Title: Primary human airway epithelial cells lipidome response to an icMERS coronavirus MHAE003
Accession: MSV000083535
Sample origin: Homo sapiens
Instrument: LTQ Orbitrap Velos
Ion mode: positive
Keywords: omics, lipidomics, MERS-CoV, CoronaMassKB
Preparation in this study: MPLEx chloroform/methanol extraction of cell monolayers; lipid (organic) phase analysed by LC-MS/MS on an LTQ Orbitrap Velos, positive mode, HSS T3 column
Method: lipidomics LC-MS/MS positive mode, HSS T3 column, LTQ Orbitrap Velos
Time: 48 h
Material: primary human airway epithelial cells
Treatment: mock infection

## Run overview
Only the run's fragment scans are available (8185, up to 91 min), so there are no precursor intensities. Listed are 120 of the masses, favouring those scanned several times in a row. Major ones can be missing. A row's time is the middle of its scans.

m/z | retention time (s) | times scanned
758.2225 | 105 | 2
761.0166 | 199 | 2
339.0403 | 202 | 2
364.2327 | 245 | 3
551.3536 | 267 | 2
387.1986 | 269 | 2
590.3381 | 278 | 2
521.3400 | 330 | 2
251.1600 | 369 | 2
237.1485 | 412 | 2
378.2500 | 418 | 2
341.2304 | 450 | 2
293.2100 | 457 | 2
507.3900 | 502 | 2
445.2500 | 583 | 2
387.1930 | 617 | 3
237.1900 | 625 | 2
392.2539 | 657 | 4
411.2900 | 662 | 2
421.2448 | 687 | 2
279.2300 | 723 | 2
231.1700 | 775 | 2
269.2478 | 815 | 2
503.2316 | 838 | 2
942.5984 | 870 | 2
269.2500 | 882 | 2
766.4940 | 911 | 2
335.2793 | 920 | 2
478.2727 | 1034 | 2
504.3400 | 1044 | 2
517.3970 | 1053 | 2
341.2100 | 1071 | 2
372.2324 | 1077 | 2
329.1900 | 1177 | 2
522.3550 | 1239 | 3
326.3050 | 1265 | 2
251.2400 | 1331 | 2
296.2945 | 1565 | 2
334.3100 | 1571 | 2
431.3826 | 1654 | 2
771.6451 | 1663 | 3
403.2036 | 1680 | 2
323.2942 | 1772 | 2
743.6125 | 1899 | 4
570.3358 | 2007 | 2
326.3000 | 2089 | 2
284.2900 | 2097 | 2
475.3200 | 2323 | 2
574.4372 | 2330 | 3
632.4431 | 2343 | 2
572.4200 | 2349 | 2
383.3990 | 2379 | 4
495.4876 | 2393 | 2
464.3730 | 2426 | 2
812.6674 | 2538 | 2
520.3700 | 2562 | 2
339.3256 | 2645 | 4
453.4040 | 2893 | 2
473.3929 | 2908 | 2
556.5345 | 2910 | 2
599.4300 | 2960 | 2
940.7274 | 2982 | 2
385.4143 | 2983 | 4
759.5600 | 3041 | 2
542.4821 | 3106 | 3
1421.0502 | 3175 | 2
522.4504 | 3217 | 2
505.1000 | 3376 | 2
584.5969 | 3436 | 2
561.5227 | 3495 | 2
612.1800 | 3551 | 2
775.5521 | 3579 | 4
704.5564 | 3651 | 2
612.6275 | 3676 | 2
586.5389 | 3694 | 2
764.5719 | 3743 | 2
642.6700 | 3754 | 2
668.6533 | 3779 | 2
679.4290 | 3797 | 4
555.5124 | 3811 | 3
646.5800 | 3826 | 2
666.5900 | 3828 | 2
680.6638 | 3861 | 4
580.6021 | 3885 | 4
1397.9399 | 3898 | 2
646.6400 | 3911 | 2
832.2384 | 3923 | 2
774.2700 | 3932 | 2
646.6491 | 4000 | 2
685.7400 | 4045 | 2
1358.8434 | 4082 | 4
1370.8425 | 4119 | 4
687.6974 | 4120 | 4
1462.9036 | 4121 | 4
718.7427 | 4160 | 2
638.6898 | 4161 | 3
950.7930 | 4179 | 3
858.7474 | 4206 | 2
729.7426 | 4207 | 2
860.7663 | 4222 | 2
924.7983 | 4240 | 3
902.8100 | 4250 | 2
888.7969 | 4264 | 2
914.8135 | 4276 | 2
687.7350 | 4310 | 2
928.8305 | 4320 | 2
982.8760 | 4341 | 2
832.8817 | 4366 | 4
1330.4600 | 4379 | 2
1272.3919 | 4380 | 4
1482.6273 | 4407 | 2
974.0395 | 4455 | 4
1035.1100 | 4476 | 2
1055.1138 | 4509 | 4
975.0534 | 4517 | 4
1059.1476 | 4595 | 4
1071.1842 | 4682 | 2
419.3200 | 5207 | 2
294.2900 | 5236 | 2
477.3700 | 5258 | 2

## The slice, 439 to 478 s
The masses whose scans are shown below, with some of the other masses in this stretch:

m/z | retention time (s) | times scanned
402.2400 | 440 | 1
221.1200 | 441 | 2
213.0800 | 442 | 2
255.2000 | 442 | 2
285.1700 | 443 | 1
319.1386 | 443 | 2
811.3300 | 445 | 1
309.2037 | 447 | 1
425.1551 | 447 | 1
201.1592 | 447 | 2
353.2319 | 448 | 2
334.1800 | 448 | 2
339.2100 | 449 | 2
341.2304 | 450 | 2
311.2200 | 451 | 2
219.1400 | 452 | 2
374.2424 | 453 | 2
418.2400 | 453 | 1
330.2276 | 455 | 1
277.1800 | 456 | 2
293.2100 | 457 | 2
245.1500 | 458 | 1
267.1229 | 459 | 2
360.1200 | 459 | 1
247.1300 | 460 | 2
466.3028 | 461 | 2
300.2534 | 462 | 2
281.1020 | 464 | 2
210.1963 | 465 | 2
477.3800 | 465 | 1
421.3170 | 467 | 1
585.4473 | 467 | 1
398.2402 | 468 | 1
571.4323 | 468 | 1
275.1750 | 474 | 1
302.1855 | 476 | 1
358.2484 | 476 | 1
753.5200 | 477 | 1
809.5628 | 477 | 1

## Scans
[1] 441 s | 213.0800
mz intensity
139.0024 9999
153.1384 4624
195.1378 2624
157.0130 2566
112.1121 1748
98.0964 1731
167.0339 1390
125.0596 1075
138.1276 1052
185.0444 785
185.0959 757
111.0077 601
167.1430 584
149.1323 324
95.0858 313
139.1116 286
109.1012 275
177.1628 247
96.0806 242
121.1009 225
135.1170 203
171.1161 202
Low-mass fragments fit 112.1121 C7H14N+, 98.0964 C6H12N+. Formula: undetermined. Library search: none.

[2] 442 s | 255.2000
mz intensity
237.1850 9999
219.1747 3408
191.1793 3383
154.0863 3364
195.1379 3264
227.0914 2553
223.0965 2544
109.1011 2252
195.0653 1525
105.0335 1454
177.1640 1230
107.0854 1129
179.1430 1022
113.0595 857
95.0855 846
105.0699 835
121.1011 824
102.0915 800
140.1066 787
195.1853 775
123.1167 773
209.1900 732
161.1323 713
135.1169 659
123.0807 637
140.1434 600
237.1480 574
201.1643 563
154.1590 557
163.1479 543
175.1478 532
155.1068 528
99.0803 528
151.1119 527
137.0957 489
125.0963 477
Formula: undetermined. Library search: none.

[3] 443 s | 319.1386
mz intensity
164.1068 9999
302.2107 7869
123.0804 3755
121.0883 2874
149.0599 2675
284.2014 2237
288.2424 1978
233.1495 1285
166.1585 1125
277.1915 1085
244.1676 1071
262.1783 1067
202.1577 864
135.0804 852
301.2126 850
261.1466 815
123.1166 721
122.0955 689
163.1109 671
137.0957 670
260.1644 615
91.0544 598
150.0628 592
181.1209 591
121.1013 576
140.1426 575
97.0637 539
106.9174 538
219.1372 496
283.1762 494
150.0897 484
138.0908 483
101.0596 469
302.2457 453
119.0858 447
Ion formula probably C14H23O8+. This ion alone may not settle the call.

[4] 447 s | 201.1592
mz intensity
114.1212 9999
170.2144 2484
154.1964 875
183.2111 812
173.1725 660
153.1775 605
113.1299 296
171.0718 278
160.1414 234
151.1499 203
Ion formula probably C10H21N2O2+. Much of the strong signal is not assigned to this ion.

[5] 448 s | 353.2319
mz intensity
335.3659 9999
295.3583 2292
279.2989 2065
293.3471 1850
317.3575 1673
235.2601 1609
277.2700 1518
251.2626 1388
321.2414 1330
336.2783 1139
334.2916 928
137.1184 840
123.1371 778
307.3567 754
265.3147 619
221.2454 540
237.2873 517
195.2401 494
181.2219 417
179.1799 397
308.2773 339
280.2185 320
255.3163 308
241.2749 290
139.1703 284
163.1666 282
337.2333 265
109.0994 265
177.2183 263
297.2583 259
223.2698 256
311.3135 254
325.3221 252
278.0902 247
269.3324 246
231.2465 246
Ion formula probably C20H33O5+. This scan alone may not settle the call. Much of the strong signal is not assigned to this ion.

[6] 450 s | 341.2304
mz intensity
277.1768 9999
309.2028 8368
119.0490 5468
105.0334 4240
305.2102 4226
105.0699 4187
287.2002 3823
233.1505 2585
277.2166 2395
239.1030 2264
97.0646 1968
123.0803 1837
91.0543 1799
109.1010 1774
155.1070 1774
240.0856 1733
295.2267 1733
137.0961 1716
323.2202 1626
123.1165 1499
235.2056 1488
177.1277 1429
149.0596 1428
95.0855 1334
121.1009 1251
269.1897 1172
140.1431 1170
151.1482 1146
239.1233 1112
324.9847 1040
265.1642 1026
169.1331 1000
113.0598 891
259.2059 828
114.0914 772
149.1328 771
Precursor loses H2O to 323.2202, 2 H2O to 305.2102, CH2O2 to 295.2267, 3 H2O to 287.2002. Low-mass fragments fit 155.1070 C9H15O2+, 151.1482 C11H19+, 149.1328 C11H17+, 140.1431 C9H18N+, 123.1165 C9H15+, 121.1009 C9H13+, 109.1010 C8H13+, 105.0699 C8H9+, 95.0855 C7H11+, 91.0543 C7H7+. Formula: undetermined. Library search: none.

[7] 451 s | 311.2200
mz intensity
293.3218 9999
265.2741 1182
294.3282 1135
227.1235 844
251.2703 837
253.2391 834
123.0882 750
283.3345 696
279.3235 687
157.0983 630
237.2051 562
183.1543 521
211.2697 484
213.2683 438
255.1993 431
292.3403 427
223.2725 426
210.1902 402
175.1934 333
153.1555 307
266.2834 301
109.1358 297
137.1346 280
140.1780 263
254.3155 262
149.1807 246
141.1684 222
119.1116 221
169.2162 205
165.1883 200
The ion is C18H31O4+. This scan alone may not settle the call. Much of the strong signal is not assigned to this ion.

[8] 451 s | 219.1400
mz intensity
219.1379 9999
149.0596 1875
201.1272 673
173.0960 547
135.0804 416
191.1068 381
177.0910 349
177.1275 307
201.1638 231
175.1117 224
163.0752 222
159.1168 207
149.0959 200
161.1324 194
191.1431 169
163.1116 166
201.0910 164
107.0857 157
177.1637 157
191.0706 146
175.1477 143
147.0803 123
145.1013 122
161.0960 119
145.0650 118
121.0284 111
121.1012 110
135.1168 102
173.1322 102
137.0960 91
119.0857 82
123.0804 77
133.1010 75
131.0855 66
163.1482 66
Likely formula C14H18O2 ([M+H]+, ion C14H19O2+).
Peaks: 219.1379 = C14H19O2+ (precursor) | 201.1272 = C14H17O+ | 191.1431 = C13H19O+ | 191.1068 = C12H15O2+ | 177.1275 = C12H17O+ | 177.0910 = C11H13O2+ | 175.1477 = C13H19+ | 175.1117 = C12H15O+ | 173.1322 = C13H17+ | 173.0960 = C12H13O+ | 163.1116 = C11H15O+ | 163.0752 = C10H11O2+ | 161.1324 = C12H17+ | 161.0960 = C11H13O+ | 159.1168 = C12H15+ | 149.0959 = C10H13O+ | 149.0596 = C9H9O2+ | 147.0803 = C10H11O+ | 145.1013 = C11H13+ | 145.0650 = C10H9O+ | 137.0960 = C9H13O+ | 135.1168 = C10H15+ | 135.0804 = C9H11O+ | 133.1010 = C10H13+ | 123.0804 = C8H11O+ | 121.1012 = C9H13+ | 121.0284 = C7H5O2+ | 119.0857 = C9H11+ | 107.0857 = C8H11+

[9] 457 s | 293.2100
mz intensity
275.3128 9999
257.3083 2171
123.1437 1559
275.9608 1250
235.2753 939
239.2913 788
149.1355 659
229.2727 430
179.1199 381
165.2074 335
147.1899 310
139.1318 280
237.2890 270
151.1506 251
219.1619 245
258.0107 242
The ion is C18H29O3+. This scan alone may not settle the call. Much of the strong signal is not assigned to this ion.

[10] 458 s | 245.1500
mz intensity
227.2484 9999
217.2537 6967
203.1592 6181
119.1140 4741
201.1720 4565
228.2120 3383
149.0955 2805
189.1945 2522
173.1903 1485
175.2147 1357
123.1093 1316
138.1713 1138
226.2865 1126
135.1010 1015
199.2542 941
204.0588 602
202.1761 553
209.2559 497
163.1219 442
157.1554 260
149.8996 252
Ion formula probably C14H22NaO2+. This ion alone may not settle the call. Much of the strong signal is not assigned to this ion.

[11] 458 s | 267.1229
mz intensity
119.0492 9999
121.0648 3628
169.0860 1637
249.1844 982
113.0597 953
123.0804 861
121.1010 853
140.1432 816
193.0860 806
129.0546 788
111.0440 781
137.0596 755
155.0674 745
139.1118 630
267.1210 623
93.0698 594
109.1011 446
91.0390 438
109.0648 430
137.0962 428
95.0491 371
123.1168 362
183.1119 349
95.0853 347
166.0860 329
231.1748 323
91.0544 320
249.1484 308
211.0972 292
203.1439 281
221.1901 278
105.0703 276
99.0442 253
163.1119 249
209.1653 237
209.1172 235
Ion formula probably C14H19O5+.
Peaks: 267.1210 = C14H19O5+ (precursor) | 193.0860 = C11H13O3+ | 169.0860 = C9H13O3+ | 139.1118 = C9H15O+ | 137.0962 = C9H13O+ | 137.0596 = C8H9O2+ | 129.0546 = C6H9O3+ | 123.0804 = C8H11O+ | 121.1010 = C9H13+ | 121.0648 = C8H9O+ | 119.0492 = C8H7O+ | 113.0597 = C6H9O2+ | 111.0440 = C6H7O2+ | 109.1011 = C8H13+ | 109.0648 = C7H9O+ | 93.0698 = C7H9+ | 91.0390 = C3H7O3+

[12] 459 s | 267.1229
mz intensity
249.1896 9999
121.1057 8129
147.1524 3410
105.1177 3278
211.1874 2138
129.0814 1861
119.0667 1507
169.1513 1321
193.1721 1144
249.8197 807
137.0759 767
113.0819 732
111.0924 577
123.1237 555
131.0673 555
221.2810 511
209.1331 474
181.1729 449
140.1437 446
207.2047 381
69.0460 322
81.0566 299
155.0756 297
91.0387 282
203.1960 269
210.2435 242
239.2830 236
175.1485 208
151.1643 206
Ion formula probably C14H19O5+. This scan alone may not settle the call. Much of the strong signal is not assigned to this ion.

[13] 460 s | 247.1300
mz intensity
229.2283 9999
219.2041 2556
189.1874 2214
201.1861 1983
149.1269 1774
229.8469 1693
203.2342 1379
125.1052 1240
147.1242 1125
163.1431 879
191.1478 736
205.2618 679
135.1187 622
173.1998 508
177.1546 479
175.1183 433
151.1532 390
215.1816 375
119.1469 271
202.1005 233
The ion is C13H20NaO3+. This ion alone may not settle the call. Much of the strong signal is not assigned to this ion.

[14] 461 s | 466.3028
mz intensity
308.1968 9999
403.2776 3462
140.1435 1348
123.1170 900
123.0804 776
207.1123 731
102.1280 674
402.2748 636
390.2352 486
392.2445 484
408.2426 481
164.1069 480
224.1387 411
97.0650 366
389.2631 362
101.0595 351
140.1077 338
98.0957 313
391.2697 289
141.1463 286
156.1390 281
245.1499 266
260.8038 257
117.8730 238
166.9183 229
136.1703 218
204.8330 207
Low-mass fragments fit 140.1435 C9H18N+, 123.1170 C9H15+, 102.1280 C6H16N+. Formula: undetermined. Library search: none.

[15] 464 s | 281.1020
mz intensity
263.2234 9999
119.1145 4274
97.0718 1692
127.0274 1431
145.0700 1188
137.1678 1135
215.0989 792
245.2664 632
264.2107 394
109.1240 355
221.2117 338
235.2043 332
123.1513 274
The ion is C14H17O6+. This scan alone may not settle the call. Much of the strong signal is not assigned to this ion.

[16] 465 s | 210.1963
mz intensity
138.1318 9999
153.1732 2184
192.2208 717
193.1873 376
The ion is C12H24N3+. This scan alone may not settle the call. Much of the strong signal is not assigned to this ion.

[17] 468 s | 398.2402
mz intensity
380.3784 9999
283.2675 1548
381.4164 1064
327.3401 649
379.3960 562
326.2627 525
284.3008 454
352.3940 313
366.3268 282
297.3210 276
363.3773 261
Ion formula probably C21H33N3NaO3+. This ion alone may not settle the call.

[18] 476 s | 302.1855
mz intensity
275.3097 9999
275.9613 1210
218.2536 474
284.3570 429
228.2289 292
The ion is C17H24N3O2+. This scan alone may not settle the call. Much of the strong signal is not assigned to this ion.

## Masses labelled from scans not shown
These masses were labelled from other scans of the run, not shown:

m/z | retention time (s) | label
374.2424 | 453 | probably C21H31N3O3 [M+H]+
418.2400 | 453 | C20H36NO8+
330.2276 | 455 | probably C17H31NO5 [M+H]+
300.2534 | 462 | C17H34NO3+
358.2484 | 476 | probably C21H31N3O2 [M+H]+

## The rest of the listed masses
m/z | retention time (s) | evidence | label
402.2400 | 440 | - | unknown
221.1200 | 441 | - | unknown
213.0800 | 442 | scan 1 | unknown
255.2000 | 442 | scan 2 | unknown
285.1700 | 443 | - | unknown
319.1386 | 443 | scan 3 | tentatively C14H23O8+
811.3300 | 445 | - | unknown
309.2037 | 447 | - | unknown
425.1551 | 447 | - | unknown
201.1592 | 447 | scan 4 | tentatively C10H21N2O2+ (the spectrum may be mixed)
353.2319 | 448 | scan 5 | tentatively C20H33O5+ (the spectrum may be mixed)
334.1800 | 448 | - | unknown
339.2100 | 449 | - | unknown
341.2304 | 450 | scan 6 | unknown
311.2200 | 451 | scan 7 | probably C18H31O4+ (the spectrum may be mixed)
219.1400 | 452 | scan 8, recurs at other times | probably C14H18O2 [M+H]+ (perhaps background, or a peak's tail)
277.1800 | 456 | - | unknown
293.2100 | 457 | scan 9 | probably C18H29O3+ (the spectrum may be mixed)
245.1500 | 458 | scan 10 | tentatively C14H22NaO2+ (the spectrum may be mixed)
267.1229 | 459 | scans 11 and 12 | tentatively C14H19O5+
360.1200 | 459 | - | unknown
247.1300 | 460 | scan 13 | probably C13H20NaO3+ (the spectrum may be mixed)
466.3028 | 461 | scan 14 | unknown
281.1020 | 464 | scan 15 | probably C14H17O6+ (the spectrum may be mixed)
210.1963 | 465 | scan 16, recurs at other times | probably C12H24N3+ (the spectrum may be mixed) (perhaps background, or a peak's tail)
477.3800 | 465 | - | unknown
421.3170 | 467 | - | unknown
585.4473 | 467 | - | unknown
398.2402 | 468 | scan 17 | tentatively C21H33N3NaO3+
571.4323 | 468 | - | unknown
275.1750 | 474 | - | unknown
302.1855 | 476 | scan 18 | probably C17H24N3O2+ (the spectrum may be mixed)
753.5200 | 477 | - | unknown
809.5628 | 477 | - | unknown